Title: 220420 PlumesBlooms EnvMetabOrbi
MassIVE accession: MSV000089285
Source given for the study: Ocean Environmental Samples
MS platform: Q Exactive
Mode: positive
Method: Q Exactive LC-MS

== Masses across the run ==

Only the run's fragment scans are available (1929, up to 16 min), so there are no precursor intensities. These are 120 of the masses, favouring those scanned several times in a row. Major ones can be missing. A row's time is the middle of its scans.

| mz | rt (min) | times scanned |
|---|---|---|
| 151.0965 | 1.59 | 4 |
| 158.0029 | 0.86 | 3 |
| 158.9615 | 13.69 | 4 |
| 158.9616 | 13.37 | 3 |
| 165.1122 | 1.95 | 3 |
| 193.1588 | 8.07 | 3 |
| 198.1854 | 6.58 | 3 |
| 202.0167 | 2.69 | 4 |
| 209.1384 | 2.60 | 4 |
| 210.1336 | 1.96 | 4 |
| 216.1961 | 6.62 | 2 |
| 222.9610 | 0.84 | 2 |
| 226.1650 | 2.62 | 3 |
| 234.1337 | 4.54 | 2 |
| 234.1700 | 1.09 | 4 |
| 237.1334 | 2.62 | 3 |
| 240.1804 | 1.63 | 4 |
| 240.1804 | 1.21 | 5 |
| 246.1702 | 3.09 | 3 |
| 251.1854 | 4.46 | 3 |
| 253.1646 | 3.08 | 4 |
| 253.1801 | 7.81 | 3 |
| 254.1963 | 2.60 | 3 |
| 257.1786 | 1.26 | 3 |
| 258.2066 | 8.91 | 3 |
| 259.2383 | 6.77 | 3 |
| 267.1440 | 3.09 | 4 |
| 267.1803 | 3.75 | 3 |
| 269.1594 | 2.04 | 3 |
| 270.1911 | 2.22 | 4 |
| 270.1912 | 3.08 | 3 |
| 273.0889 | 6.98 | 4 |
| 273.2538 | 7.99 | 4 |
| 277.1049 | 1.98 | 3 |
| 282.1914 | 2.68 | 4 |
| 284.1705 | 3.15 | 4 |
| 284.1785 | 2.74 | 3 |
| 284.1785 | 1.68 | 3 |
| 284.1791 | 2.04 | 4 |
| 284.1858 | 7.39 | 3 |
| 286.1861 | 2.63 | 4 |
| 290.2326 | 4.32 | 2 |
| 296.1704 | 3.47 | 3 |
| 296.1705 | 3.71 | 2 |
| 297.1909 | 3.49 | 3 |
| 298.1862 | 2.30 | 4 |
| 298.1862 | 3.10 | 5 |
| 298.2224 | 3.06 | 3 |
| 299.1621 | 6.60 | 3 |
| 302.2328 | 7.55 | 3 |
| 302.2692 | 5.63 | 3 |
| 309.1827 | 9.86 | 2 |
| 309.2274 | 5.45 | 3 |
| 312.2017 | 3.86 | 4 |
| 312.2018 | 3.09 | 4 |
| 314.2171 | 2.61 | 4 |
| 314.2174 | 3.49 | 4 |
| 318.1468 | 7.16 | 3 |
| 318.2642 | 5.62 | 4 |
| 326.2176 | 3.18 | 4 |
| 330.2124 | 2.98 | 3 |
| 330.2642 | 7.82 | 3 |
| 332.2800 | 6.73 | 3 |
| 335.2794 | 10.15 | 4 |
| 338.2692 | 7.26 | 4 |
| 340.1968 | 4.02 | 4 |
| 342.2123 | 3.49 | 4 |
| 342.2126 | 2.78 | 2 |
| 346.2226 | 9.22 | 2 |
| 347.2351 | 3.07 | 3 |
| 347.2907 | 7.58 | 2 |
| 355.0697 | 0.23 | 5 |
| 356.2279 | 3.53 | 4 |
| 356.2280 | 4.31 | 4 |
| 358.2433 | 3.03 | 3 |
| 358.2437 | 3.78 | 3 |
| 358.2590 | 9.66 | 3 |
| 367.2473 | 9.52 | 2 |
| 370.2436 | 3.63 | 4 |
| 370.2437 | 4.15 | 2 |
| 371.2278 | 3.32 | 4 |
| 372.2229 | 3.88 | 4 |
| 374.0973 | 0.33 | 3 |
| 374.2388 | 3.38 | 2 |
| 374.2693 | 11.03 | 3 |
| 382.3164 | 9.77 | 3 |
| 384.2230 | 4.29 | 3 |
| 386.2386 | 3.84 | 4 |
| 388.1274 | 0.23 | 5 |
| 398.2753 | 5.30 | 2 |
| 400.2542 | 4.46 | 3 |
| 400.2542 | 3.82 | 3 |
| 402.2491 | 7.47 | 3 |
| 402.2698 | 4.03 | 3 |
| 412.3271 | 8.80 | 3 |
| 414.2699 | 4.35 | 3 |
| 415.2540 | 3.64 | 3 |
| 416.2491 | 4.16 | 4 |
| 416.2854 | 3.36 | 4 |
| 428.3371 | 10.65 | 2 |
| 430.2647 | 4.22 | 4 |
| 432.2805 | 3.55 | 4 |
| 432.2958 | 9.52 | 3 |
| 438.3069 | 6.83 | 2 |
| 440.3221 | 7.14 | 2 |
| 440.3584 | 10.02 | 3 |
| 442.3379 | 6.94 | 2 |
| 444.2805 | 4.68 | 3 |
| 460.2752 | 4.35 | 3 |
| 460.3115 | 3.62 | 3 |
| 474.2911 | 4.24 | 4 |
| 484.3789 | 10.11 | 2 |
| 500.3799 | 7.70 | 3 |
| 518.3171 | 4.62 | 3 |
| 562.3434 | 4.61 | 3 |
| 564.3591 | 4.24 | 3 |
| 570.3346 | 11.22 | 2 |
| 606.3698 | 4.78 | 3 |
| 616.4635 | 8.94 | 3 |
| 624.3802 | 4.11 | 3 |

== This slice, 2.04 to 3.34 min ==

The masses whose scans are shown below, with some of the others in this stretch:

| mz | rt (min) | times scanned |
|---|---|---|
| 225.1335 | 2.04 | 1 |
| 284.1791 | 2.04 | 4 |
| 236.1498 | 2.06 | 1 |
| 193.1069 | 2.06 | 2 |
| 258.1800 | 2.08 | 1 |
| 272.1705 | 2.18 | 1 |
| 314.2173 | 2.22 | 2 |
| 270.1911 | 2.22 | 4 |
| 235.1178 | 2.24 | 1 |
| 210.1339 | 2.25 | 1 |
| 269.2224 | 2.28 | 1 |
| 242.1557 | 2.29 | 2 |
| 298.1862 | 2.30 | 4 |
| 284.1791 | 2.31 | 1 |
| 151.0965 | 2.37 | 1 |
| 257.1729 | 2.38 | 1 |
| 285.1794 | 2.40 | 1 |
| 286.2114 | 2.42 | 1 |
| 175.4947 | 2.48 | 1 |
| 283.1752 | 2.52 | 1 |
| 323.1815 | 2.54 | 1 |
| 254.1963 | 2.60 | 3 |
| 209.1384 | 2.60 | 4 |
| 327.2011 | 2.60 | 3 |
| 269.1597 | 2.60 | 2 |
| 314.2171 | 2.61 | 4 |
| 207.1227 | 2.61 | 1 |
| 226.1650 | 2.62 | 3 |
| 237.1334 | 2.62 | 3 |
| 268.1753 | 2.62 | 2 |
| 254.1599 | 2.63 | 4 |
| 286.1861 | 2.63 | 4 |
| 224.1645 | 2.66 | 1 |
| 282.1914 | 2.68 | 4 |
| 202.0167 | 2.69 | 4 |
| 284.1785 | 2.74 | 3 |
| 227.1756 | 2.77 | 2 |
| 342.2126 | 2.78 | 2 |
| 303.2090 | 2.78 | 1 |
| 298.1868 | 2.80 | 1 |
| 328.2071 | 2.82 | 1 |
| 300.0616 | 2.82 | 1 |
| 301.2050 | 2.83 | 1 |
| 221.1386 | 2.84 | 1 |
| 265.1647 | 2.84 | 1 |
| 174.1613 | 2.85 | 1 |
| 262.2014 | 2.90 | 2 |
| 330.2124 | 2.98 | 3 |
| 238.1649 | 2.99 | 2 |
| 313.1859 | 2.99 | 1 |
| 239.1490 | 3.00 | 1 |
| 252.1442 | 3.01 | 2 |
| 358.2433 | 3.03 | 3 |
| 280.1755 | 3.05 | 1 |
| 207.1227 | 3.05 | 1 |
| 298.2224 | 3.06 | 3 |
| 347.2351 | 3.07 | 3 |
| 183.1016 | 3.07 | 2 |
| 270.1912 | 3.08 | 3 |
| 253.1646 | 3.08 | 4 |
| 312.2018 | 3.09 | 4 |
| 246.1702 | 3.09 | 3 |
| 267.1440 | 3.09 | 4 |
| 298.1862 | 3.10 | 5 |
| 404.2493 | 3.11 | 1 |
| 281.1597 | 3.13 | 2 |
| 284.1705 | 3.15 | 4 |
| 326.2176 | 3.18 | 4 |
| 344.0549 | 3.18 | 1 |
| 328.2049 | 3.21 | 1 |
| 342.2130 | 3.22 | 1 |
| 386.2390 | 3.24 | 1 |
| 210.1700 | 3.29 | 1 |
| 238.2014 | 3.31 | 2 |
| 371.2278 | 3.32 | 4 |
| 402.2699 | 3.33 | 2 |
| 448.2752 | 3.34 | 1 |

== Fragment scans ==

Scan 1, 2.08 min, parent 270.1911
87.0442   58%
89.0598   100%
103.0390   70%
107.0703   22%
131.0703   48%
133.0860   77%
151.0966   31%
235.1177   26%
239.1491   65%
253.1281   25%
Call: Neutral losses: CH5N to 239.1491. Low-mass fragments fit 151.0966 C6H15O4+, 107.0703 C4H11O3+. No confident formula. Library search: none.

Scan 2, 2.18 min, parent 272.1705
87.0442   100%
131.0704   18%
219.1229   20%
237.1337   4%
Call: C10H26NO7+; most likely C10H22O7 as [M+NH4]+. No structure assigned.
Peaks: m/z 87.0442 C4H7O2+; m/z 131.0704 C6H11O3+; m/z 219.1229 C10H19O5+ (2 H2O + NH3 lost); m/z 237.1337 C10H21O6+ (H2O + NH3 lost)

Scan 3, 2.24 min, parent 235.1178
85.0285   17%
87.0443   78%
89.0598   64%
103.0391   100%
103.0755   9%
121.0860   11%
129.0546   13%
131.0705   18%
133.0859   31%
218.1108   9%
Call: Ion formula C10H19O6+; adduct and structure open.
Peaks: m/z 85.0285 C4H5O2+; m/z 87.0443 C4H7O2+; m/z 89.0598 C4H9O2+; m/z 103.0391 C4H7O3+; m/z 103.0755 C5H11O2+; m/z 121.0860 C5H13O3+; m/z 129.0546 C6H9O3+; m/z 131.0705 C6H11O3+

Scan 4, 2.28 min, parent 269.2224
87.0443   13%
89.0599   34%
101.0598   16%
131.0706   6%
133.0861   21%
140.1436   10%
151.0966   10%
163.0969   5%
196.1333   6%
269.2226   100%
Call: Low-mass fragments fit 140.1436 C9H18N+, 101.0598 C5H9O2+, 89.0599 C4H9O2+, 87.0443 C4H7O2+. Possible markers: 89.0599 (polyethylene glycol unit). No confident formula. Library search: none.

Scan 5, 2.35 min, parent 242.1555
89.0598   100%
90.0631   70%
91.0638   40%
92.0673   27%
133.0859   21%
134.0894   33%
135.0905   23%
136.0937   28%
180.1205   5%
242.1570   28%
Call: No confident formula. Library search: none.

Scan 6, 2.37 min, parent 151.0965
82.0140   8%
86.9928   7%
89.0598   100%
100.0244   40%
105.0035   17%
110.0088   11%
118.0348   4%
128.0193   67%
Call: [M+H]+ of C6H14O4, probably Triethylene glycol, OCCOCCOCCO.

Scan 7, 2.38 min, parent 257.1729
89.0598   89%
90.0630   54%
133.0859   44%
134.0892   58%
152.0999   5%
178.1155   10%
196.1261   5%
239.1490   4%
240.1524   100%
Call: Low-mass fragments fit 89.0598 C4H9O2+. Possible markers: 89.0598 (polyethylene glycol unit). No confident formula. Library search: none.

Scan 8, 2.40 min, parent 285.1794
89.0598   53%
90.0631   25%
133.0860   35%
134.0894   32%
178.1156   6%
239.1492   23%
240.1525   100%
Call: Low-mass fragments fit 89.0598 C4H9O2+. Possible markers: 89.0598 (polyethylene glycol unit). No confident formula. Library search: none.

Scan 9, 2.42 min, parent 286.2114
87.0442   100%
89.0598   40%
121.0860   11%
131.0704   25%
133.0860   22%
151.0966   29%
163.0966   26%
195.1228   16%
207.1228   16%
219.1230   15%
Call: Low-mass fragments fit 131.0704 C6H11O3+, 121.0860 C5H13O3+, 89.0598 C4H9O2+, 87.0442 C4H7O2+. Possible markers: 89.0598 (polyethylene glycol unit). No confident formula. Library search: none.

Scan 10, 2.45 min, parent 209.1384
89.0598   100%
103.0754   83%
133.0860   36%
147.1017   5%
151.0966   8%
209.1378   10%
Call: Ion formula C9H21O5+; adduct and structure open.
Peaks: m/z 89.0598 C4H9O2+; m/z 103.0754 C5H11O2+; m/z 147.1017 C7H15O3+ (C2H6O2 lost); m/z 151.0966 C6H15O4+ (C3H6O lost); m/z 209.1378 C9H21O5+ precursor

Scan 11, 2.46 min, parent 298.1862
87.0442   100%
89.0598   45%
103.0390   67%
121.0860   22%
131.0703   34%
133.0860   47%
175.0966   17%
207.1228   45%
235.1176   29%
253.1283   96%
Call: C12H28NO7+; most likely C12H24O7 as [M+NH4]+. No structure assigned.
Peaks: m/z 87.0442 C4H7O2+; m/z 89.0598 C4H9O2+; m/z 103.0390 C4H7O3+; m/z 121.0860 C5H13O3+; m/z 131.0703 C6H11O3+; m/z 207.1228 C9H19O5+ (C3H9NO2 lost); m/z 235.1176 C10H19O6+; m/z 253.1283 C10H21O7+ (C2H7N lost)
Candidates for C12H24O7 [M+NH4]+, with the chance of each: CCOC(=O)COCCOCCOCCOCCO 0.48; none of these 0.52

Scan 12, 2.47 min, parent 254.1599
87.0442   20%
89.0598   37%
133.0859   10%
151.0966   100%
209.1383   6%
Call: Ion formula C10H24NO6+; adduct and structure open.
Peaks: m/z 87.0442 C4H7O2+; m/z 89.0598 C4H9O2+; m/z 151.0966 C6H15O4+; m/z 209.1383 C9H21O5+ (CH3NO lost)

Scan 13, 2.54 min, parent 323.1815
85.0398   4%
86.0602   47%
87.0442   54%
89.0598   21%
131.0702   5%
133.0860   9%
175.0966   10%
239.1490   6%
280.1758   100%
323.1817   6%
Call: Ion formula probably C13H27N2O7+. This ion alone may not settle the call.
Peaks: m/z 85.0398 C3H5N2O+; m/z 86.0602 C4H8NO+; m/z 87.0442 C4H7O2+; m/z 89.0598 C4H9O2+; m/z 131.0702 C6H11O3+; m/z 175.0966 C8H15O4+; m/z 239.1490 C10H23O6+ (C3H4N2O lost); m/z 280.1758 C12H26NO6+ (HNCO lost); m/z 323.1817 C13H27N2O7+ precursor

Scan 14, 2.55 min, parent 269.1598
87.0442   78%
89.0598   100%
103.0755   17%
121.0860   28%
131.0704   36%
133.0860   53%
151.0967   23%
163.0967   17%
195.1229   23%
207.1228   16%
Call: C11H25O7+; most likely C11H24O7 as [M+H]+. No structure assigned.
Peaks: m/z 87.0442 C4H7O2+; m/z 89.0598 C4H9O2+; m/z 103.0755 C5H11O2+; m/z 121.0860 C5H13O3+; m/z 131.0704 C6H11O3+; m/z 151.0967 C6H15O4+; m/z 163.0967 C7H15O4+; m/z 195.1229 C8H19O5+ (C3H6O2 lost); m/z 207.1228 C9H19O5+ (C2H6O2 lost)

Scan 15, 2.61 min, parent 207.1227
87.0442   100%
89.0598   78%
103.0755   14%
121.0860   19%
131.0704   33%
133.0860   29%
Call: Ion formula C9H19O5+; adduct and structure open.
Peaks: m/z 87.0442 C4H7O2+; m/z 89.0598 C4H9O2+; m/z 103.0755 C5H11O2+; m/z 121.0860 C5H13O3+ (C4H6O2 lost); m/z 131.0704 C6H11O3+ (C3H8O2 lost)

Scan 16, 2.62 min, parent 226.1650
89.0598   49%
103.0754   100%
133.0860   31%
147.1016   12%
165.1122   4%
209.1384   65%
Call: [M+NH4]+ of C9H20O5, probably COCCOCCOCCOCCO. Class: Organooxygen compounds.
Peaks: m/z 89.0598 C4H9O2+; m/z 103.0754 C5H11O2+ (piece *CCOCCOC); m/z 147.1016 C7H15O3+ (piece *CCOCCOCCOC); m/z 165.1122 C7H17O4+ (C2H7NO lost); m/z 209.1384 C9H21O5+ (NH3 lost)
Candidates for C9H20O5 [M+NH4]+, with the chance of each: COCCOCCOCCOCCO 0.81; none of these 0.19

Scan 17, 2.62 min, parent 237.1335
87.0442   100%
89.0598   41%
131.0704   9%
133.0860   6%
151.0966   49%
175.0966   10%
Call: C10H21O6+; most likely C10H20O6 as [M+H]+. No structure assigned.
Peaks: m/z 87.0442 C4H7O2+; m/z 89.0598 C4H9O2+; m/z 131.0704 C6H11O3+; m/z 151.0966 C6H15O4+ (C4H6O2 lost); m/z 175.0966 C8H15O4+ (C2H6O2 lost)
Candidates for C10H20O6 [M+H]+, with the chance of each: O=C(O)CCCOCCOCCOCCO (in silico) 0.11; none of these 0.89

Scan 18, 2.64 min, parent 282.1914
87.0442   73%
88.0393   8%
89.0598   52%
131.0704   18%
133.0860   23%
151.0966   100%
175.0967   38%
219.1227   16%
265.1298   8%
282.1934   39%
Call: Ion formula C12H28NO6+; adduct and structure open.
Peaks: m/z 87.0442 C4H7O2+; m/z 88.0393 C3H6NO2+; m/z 89.0598 C4H9O2+; m/z 131.0704 C6H11O3+; m/z 151.0966 C6H15O4+; m/z 219.1227 C10H19O5+; m/z 282.1934 C12H28NO6+ precursor

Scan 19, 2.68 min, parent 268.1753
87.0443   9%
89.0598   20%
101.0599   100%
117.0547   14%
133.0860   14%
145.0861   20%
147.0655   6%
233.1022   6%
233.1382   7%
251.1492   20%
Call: C11H26NO6+; most likely C11H22O6 as [M+NH4]+. No structure assigned.
Peaks: m/z 87.0443 C4H7O2+; m/z 89.0598 C4H9O2+; m/z 101.0599 C5H9O2+; m/z 117.0547 C5H9O3+; m/z 145.0861 C7H13O3+; m/z 147.0655 C6H11O4+; m/z 233.1382 C11H21O5+ (H2O + NH3 lost); m/z 251.1492 C11H23O6+ (NH3 lost)

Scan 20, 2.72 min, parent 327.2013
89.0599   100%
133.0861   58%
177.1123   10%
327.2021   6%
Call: Ion formula C14H31O8+; adduct and structure open.
Peaks: m/z 89.0599 C4H9O2+; m/z 177.1123 C8H17O4+; m/z 327.2021 C14H31O8+ precursor

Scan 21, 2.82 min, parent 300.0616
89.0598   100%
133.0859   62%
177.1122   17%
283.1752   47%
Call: Low-mass fragments fit 89.0598 C4H9O2+. Possible markers: 89.0598 (polyethylene glycol unit). No confident formula. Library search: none.

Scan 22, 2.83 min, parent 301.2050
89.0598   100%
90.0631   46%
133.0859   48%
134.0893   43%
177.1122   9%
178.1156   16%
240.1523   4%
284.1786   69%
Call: Neutral losses: NH3 to 284.1786. Low-mass fragments fit 89.0598 C4H9O2+. Possible markers: 89.0598 (polyethylene glycol unit). No confident formula. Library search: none.

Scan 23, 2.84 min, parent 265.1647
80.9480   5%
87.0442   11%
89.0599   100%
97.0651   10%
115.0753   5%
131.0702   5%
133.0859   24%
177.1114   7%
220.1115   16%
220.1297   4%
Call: Ion formula probably C12H25O6+.
Peaks: m/z 87.0442 C4H7O2+; m/z 89.0599 C4H9O2+; m/z 97.0651 C6H9O+; m/z 115.0753 C6H11O2+; m/z 131.0702 C6H11O3+; m/z 177.1114 C8H17O4+ (C4H8O2 lost)

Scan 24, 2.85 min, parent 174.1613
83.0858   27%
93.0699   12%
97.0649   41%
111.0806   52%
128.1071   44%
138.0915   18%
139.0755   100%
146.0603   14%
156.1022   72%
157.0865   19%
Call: Low-mass fragments fit 128.1071 C7H14NO+, 83.0858 C6H11+. No confident formula. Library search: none.

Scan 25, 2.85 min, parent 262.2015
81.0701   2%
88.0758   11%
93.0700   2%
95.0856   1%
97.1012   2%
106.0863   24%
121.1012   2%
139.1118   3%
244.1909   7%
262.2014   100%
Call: Level 3: related to the [M+H]+ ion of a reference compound, O=C(CCCCCCCCCO)N(CCO)CCO, with -CH2 (-14.0157 Da). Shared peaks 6, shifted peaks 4. Ion C13H28NO4+, neutral C13H27NO4. Most simply one CH2 fewer (demethylated form or lower homolog), position undetermined. The link is tentative.
Peaks: m/z 81.0701 C6H9+; m/z 88.0758 C4H10NO+; m/z 93.0700 C7H9+; m/z 95.0856 C7H11+; m/z 97.1012 C7H13+; m/z 106.0863 C4H12NO2+; m/z 121.1012 C9H13+; m/z 139.1118 C9H15O+; m/z 244.1909 C13H26NO3+ (H2O lost); m/z 262.2014 C13H28NO4+ precursor

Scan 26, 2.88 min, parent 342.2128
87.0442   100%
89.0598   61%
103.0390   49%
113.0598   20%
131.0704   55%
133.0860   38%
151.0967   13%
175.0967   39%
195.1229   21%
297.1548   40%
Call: C14H32NO8+; most likely C14H28O8 as [M+NH4]+. No structure assigned.
Peaks: m/z 87.0442 C4H7O2+; m/z 89.0598 C4H9O2+; m/z 103.0390 C4H7O3+; m/z 113.0598 C6H9O2+; m/z 131.0704 C6H11O3+; m/z 151.0967 C6H15O4+; m/z 175.0967 C8H15O4+; m/z 195.1229 C8H19O5+; m/z 297.1548 C12H25O8+ (C2H7N lost)
Candidates for C14H28O8 [M+NH4]+, with the chance of each: CCOC(=O)COCCOCCOCCOCCOCCO 0.10; formylmethyl hexaethylene glycol, O=CCOCCOCCOCCOCCOCCOCCO 0.09; none of these 0.81

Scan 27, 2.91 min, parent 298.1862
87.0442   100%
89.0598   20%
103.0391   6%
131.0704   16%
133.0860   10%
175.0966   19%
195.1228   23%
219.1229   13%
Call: C12H28NO7+; most likely C12H24O7 as [M+NH4]+. No structure assigned.
Peaks: m/z 87.0442 C4H7O2+; m/z 89.0598 C4H9O2+; m/z 103.0391 C4H7O3+; m/z 131.0704 C6H11O3+; m/z 195.1228 C8H19O5+; m/z 219.1229 C10H19O5+
Candidates for C12H24O7 [M+NH4]+, with the chance of each: O=CCOCCOCCOCCOCCOCCO 0.13; 1,4,7,10,13,16-hexaoxacyclooctadecan-2-ol, OC1COCCOCCOCCOCCOCCO1 0.06; none of these 0.81

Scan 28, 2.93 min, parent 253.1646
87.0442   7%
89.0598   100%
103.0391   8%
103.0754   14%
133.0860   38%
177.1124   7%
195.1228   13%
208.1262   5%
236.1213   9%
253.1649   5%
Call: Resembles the [M+H]+ spectrum of Tetraethyleneglycol monobutyl ether (CCCCOCCOCCOCCOCCO, m/z 251.1853); the precursor differs by +O -CH2. (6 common, 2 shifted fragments) So [M+H]+ of C11H24O6. The scaffold is a hypothesis.
Peaks: m/z 87.0442 C4H7O2+; m/z 89.0598 C4H9O2+; m/z 103.0754 C5H11O2+; m/z 177.1124 C8H17O4+ (C3H8O2 lost); m/z 195.1228 C8H19O5+ (C3H6O lost); m/z 253.1649 C11H25O6+ precursor

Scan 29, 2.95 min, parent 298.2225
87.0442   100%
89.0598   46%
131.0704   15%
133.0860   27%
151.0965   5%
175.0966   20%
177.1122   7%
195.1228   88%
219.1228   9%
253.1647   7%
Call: Ion formula probably C13H32NO6+.
Peaks: m/z 87.0442 C4H7O2+; m/z 89.0598 C4H9O2+; m/z 131.0704 C6H11O3+; m/z 151.0965 C6H15O4+; m/z 195.1228 C8H19O5+; m/z 253.1647 C11H25O6+ (C2H7N lost)

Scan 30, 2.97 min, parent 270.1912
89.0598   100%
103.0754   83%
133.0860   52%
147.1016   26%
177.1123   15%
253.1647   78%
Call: Appears at about the same time as scan 28, and together they fit one molecule, C11H24O6, as [M+H]+ there and [M+NH4]+ here. C11H24O6, seen as [M+NH4]+; assigned to 2,5,8,11,14-Pentaoxahexadecan-16-ol, COCCOCCOCCOCCOCCO. Class: Organooxygen compounds.
Peaks: m/z 89.0598 C4H9O2+; m/z 103.0754 C5H11O2+ (piece *CCOCCOC); m/z 147.1016 C7H15O3+ (piece *CCOCCOCCOC); m/z 177.1123 C8H17O4+; m/z 253.1647 C11H25O6+ (NH3 lost)
Candidates for C11H24O6 [M+NH4]+, with the chance of each: 2,5,8,11,14-Pentaoxahexadecan-16-ol, COCCOCCOCCOCCOCCO 0.95; none of these 0.05

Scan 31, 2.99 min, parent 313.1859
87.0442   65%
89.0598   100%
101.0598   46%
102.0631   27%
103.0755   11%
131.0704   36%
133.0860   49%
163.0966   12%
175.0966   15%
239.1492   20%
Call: C13H29O8+; most likely C13H28O8 as [M+H]+. No structure assigned.
Peaks: m/z 87.0442 C4H7O2+; m/z 89.0598 C4H9O2+; m/z 101.0598 C5H9O2+; m/z 103.0755 C5H11O2+; m/z 131.0704 C6H11O3+; m/z 163.0966 C7H15O4+; m/z 239.1492 C10H23O6+ (C3H6O2 lost)

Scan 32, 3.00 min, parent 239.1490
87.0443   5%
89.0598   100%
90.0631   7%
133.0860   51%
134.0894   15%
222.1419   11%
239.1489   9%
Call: [M+H]+ of C10H22O6, probably pentaethylene glycol, OCCOCCOCCOCCOCCO.
Peaks: m/z 87.0443 C4H7O2+; m/z 89.0598 C4H9O2+ (piece *CCOCCO); m/z 239.1489 C10H23O6+ precursor
Candidates for C10H22O6 [M+H]+, with the chance of each: pentaethylene glycol, OCCOCCOCCOCCOCCO 0.88; none of these 0.12

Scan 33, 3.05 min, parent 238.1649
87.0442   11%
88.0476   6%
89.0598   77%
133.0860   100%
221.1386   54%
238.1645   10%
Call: Ion formula C10H24NO5+; adduct and structure open.
Peaks: m/z 87.0442 C4H7O2+; m/z 89.0598 C4H9O2+; m/z 221.1386 C10H21O5+ (NH3 lost); m/z 238.1645 C10H24NO5+ precursor

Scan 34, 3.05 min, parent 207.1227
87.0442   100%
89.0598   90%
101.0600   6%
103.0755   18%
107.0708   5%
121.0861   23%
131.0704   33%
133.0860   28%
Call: [M+H]+ of C9H18O5; a weak lead is methyl 3-[2-(2-methoxyethoxy)ethoxy]propanoate, COCCOCCOCCC(=O)OC or something close to it.
Peaks: m/z 87.0442 C4H7O2+; m/z 89.0598 C4H9O2+; m/z 101.0600 C5H9O2+; m/z 103.0755 C5H11O2+; m/z 107.0708 C4H11O3+; m/z 121.0861 C5H13O3+ (C4H6O2 lost); m/z 131.0704 C6H11O3+ (C3H8O2 lost)
Candidates for C9H18O5 [M+H]+, with the chance of each: methyl 3-[2-(2-methoxyethoxy)ethoxy]propanoate, COCCOCCOCCC(=O)OC 0.36; none of these 0.64

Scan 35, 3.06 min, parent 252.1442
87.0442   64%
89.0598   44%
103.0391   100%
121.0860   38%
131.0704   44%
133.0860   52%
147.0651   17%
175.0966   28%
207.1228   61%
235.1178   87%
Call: C10H22NO6+; most likely C10H18O6 as [M+NH4]+. No structure assigned.
Peaks: m/z 87.0442 C4H7O2+; m/z 89.0598 C4H9O2+; m/z 103.0391 C4H7O3+; m/z 121.0860 C5H13O3+; m/z 131.0704 C6H11O3+; m/z 147.0651 C6H11O4+; m/z 175.0966 C8H15O4+ (C2H7NO2 lost); m/z 207.1228 C9H19O5+ (CH3NO lost); m/z 235.1178 C10H19O6+ (NH3 lost)
Candidates for C10H18O6 [M+NH4]+, with the chance of each: O=C1COCCOCCOCCOCCO1 (in silico) 0.17; OCCOC=COC=COCCOCCO 0.08; none of these 0.75

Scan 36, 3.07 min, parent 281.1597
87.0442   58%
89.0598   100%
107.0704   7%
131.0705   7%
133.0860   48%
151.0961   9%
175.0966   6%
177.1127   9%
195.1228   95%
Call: Comes out with scan 27, and together they fit one molecule, C12H24O7, as [M+NH4]+ there and [M+H]+ here. That would make the ion C12H25O7+.
Peaks: m/z 87.0442 C4H7O2+; m/z 89.0598 C4H9O2+; m/z 107.0704 C4H11O3+; m/z 131.0705 C6H11O3+; m/z 151.0961 C6H15O4+; m/z 175.0966 C8H15O4+; m/z 177.1127 C8H17O4+; m/z 195.1228 C8H19O5+ (C4H6O2 lost)

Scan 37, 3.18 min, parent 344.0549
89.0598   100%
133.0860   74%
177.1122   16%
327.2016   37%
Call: Low-mass fragments fit 89.0598 C4H9O2+. Possible markers: 89.0598 (polyethylene glycol unit). No confident formula. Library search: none.

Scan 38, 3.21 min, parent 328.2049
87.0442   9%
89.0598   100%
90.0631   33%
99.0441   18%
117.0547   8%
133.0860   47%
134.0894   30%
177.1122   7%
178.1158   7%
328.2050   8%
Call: C14H30O8, seen as [M+H]+; assigned to heptaethylene glycol, OCCOCCOCCOCCOCCOCCOCCO. What was isolated is the M+1 isotope of that ion.

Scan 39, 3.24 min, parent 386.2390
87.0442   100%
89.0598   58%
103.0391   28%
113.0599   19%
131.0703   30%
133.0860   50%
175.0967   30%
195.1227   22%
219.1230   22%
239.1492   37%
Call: C16H36NO9+; most likely C16H32O9 as [M+NH4]+. No structure assigned.
Peaks: m/z 87.0442 C4H7O2+; m/z 89.0598 C4H9O2+; m/z 103.0391 C4H7O3+; m/z 113.0599 C6H9O2+; m/z 131.0703 C6H11O3+; m/z 175.0967 C8H15O4+; m/z 195.1227 C8H19O5+; m/z 239.1492 C10H23O6+

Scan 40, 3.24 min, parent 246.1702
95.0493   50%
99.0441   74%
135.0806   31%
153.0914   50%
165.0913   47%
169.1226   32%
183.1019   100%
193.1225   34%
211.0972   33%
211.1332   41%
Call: Ion formula C12H24NO4+; adduct and structure open.
Peaks: m/z 95.0493 C6H7O+; m/z 99.0441 C5H7O2+; m/z 135.0806 C9H11O+; m/z 153.0914 C9H13O2+; m/z 165.0913 C10H13O2+; m/z 169.1226 C10H17O2+ (C2H7NO2 lost); m/z 183.1019 C10H15O3+; m/z 193.1225 C12H17O2+ (2 H2O + NH3 lost); m/z 211.1332 C12H19O3+ (H2O + NH3 lost)

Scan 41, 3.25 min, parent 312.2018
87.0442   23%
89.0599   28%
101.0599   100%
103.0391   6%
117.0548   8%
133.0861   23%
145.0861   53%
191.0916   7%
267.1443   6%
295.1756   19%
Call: C13H30NO7+; most likely C13H26O7 as [M+NH4]+. No structure assigned.
Peaks: m/z 87.0442 C4H7O2+; m/z 89.0599 C4H9O2+; m/z 101.0599 C5H9O2+; m/z 103.0391 C4H7O3+; m/z 117.0548 C5H9O3+; m/z 145.0861 C7H13O3+; m/z 267.1443 C11H23O7+ (C2H7N lost); m/z 295.1756 C13H27O7+ (NH3 lost)
Candidates for C13H26O7 [M+NH4]+, with the chance of each: CCOC(=O)CCOCCOCCOCCOCCO 0.41; 1,4,7,10,13,16-hexaoxacyclooctadec-2-ylmethanol, OCC1COCCOCCOCCOCCOCCO1 0.05; O=CCCOCCOCCOCCOCCOCCO (in silico) 0.03; none of these 0.51

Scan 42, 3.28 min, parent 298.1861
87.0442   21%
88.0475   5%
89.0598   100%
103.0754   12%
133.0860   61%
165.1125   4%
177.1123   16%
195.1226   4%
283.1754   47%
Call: C12H28NO7+; most likely C12H24O7 as [M+NH4]+. No structure assigned.
Peaks: m/z 87.0442 C4H7O2+; m/z 89.0598 C4H9O2+; m/z 103.0754 C5H11O2+; m/z 165.1125 C7H17O4+; m/z 177.1123 C8H17O4+; m/z 195.1226 C8H19O5+
Candidates for C12H24O7 [M+NH4]+, with the chance of each: OCCOC=COCCOCCOCCOCCO 0.42; 1,4,7,10,13-pentaoxacycloheptadecane-15,16-diol, OC1COCCOCCOCCOCCOCC1O 0.04; none of these 0.54

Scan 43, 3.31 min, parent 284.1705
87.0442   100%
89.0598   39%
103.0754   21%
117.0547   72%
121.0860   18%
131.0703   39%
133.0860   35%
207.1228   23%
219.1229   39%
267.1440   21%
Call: C11H26NO7+; most likely C11H22O7 as [M+NH4]+. No structure assigned.
Peaks: m/z 87.0442 C4H7O2+; m/z 89.0598 C4H9O2+; m/z 103.0754 C5H11O2+; m/z 117.0547 C5H9O3+; m/z 121.0860 C5H13O3+; m/z 131.0703 C6H11O3+; m/z 207.1228 C9H19O5+ (C2H7NO2 lost); m/z 219.1229 C10H19O5+; m/z 267.1440 C11H23O7+ (NH3 lost)

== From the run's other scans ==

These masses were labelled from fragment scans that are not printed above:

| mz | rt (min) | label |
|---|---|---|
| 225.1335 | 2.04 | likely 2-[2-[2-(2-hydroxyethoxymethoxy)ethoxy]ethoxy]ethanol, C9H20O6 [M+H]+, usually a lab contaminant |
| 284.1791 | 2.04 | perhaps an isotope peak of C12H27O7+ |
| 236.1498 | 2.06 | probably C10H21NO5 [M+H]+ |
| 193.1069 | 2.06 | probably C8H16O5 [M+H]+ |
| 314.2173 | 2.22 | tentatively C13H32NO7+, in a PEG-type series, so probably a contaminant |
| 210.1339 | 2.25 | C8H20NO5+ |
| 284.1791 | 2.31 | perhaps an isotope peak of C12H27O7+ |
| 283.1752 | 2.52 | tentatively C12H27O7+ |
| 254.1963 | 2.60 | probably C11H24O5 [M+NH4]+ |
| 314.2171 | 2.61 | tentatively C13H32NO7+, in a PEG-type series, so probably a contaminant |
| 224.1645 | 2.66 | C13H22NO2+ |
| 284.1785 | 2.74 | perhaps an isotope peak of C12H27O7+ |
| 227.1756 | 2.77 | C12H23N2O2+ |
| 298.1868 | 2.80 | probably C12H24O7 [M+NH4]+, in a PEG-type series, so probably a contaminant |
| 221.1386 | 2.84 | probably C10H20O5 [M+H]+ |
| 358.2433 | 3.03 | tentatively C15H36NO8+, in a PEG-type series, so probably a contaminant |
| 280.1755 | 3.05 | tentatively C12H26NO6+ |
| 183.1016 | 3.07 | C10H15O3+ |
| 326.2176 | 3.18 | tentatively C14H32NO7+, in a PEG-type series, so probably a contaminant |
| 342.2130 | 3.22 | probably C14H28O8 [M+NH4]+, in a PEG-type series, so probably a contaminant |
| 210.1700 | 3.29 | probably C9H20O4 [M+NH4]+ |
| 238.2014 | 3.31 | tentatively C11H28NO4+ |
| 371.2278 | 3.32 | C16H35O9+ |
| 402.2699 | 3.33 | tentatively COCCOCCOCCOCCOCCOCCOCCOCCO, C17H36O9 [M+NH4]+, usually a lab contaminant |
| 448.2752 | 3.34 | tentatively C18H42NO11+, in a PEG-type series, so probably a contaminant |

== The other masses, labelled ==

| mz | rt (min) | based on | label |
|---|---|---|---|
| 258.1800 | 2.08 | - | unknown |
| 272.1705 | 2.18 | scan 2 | probably C10H22O7 [M+NH4]+ |
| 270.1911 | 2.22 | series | likely a PEG-type polymer or detergent, in a series 44.026 Da apart in neutral mass |
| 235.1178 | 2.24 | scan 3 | C10H19O6+ |
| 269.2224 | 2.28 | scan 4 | unknown |
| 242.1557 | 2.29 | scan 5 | unknown |
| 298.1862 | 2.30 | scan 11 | probably C12H24O7 [M+NH4]+, in a PEG-type series, so probably a contaminant |
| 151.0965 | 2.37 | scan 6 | likely Triethylene glycol, C6H14O4 [M+H]+, usually a lab contaminant |
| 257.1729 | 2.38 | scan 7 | unknown |
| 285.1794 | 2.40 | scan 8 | unknown |
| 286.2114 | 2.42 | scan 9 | unknown |
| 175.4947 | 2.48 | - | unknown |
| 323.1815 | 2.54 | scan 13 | tentatively C13H27N2O7+ |
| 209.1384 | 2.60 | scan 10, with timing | probably [M+H]+ of the molecule that gives 226.1650 (likely COCCOCCOCCOCCO), usually a lab contaminant |
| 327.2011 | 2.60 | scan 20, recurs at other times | C14H31O8+ (perhaps background, or a peak's tail) |
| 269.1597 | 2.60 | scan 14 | probably C11H24O7 [M+H]+ |
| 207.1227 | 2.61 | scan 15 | C9H19O5+ |
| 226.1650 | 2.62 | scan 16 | likely COCCOCCOCCOCCO, C9H20O5 [M+NH4]+, usually a lab contaminant |
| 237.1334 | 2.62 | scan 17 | probably C10H20O6 [M+H]+ |
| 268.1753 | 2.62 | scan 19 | probably C11H22O6 [M+NH4]+, in a PEG-type series, so probably a contaminant |
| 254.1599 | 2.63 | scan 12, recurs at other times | C10H24NO6+ (perhaps background, or a peak's tail) |
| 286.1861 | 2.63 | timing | probably [M+NH4]+ of the molecule that gives 269.1597 (C11H24O7) |
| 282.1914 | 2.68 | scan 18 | C12H28NO6+, in a PEG-type series, so probably a contaminant |
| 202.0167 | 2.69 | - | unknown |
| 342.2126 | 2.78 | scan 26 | probably C14H28O8 [M+NH4]+, in a PEG-type series, so probably a contaminant |
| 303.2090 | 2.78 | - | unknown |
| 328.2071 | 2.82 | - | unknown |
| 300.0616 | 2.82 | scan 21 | unknown |
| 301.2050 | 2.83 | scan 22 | unknown |
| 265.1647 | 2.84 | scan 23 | tentatively C12H25O6+ |
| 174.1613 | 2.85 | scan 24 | unknown |
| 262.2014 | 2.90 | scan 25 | probably C13H27NO4 [M+H]+ |
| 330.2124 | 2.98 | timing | probably [M+NH4]+ of the molecule that gives 313.1859 (C13H28O8) |
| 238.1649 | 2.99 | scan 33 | C10H24NO5+, in a PEG-type series, so probably a contaminant |
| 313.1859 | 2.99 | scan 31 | probably C13H28O8 [M+H]+ |
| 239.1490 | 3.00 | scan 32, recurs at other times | likely pentaethylene glycol, C10H22O6 [M+H]+, usually a lab contaminant (perhaps background, or a peak's tail) |
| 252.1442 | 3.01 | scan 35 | probably C10H18O6 [M+NH4]+ |
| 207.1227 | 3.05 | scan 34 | tentatively methyl 3-[2-(2-methoxyethoxy)ethoxy]propanoate or an isomer, C9H18O5 [M+H]+, usually a lab contaminant |
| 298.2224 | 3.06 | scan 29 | tentatively C13H32NO6+ |
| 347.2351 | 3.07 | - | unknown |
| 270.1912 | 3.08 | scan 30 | 2,5,8,11,14-Pentaoxahexadecan-16-ol, C11H24O6 [M+NH4]+, usually a lab contaminant |
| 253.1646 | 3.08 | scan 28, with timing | probably [M+H]+ of the molecule that gives 270.1912 (2,5,8,11,14-Pentaoxahexadecan-16-ol), usually a lab contaminant |
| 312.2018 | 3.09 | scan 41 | probably C13H26O7 [M+NH4]+, in a PEG-type series, so probably a contaminant |
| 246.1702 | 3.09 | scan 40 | C12H24NO4+ |
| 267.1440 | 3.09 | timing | probably [M+H]+ of the molecule that gives 284.1705 (C11H22O7) |
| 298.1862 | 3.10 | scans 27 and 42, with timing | probably [M+NH4]+ of the molecule that gives 281.1597 (C12H24O7) |
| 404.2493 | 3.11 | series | likely a PEG-type polymer or detergent, in a series 44.026 Da apart in neutral mass |
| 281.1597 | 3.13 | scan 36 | probably C12H24O7 [M+H]+ |
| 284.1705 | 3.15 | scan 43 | probably C11H22O7 [M+NH4]+ |
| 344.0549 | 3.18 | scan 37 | unknown |
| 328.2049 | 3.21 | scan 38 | perhaps an isotope peak of C14H31O8+ |
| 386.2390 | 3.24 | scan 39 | probably C16H32O9 [M+NH4]+, in a PEG-type series, so probably a contaminant |

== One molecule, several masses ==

- At 2.60 min, 2 masses probably come from one molecule, C11H24O7: 269.1597 [M+H]+ and 286.1861 [M+NH4]+.
- At 2.62 min, 2 masses probably come from one molecule, likely COCCOCCOCCOCCO (C9H20O5), usually a lab contaminant: 226.1650 [M+NH4]+ and 209.1384 [M+H]+.
- At 2.99 min, 2 masses probably come from one molecule, C13H28O8: 313.1859 [M+H]+ and 330.2124 [M+NH4]+.
- At 3.08 min, 2 masses probably come from one molecule, 2,5,8,11,14-Pentaoxahexadecan-16-ol (C11H24O6), usually a lab contaminant: 270.1912 [M+NH4]+ and 253.1646 [M+H]+.
- At 3.13 min, 2 masses probably come from one molecule, C12H24O7: 281.1597 [M+H]+ and 298.1862 [M+NH4]+.
- At 3.15 min, 2 masses probably come from one molecule, C11H22O7: 284.1705 [M+NH4]+ and 267.1440 [M+H]+.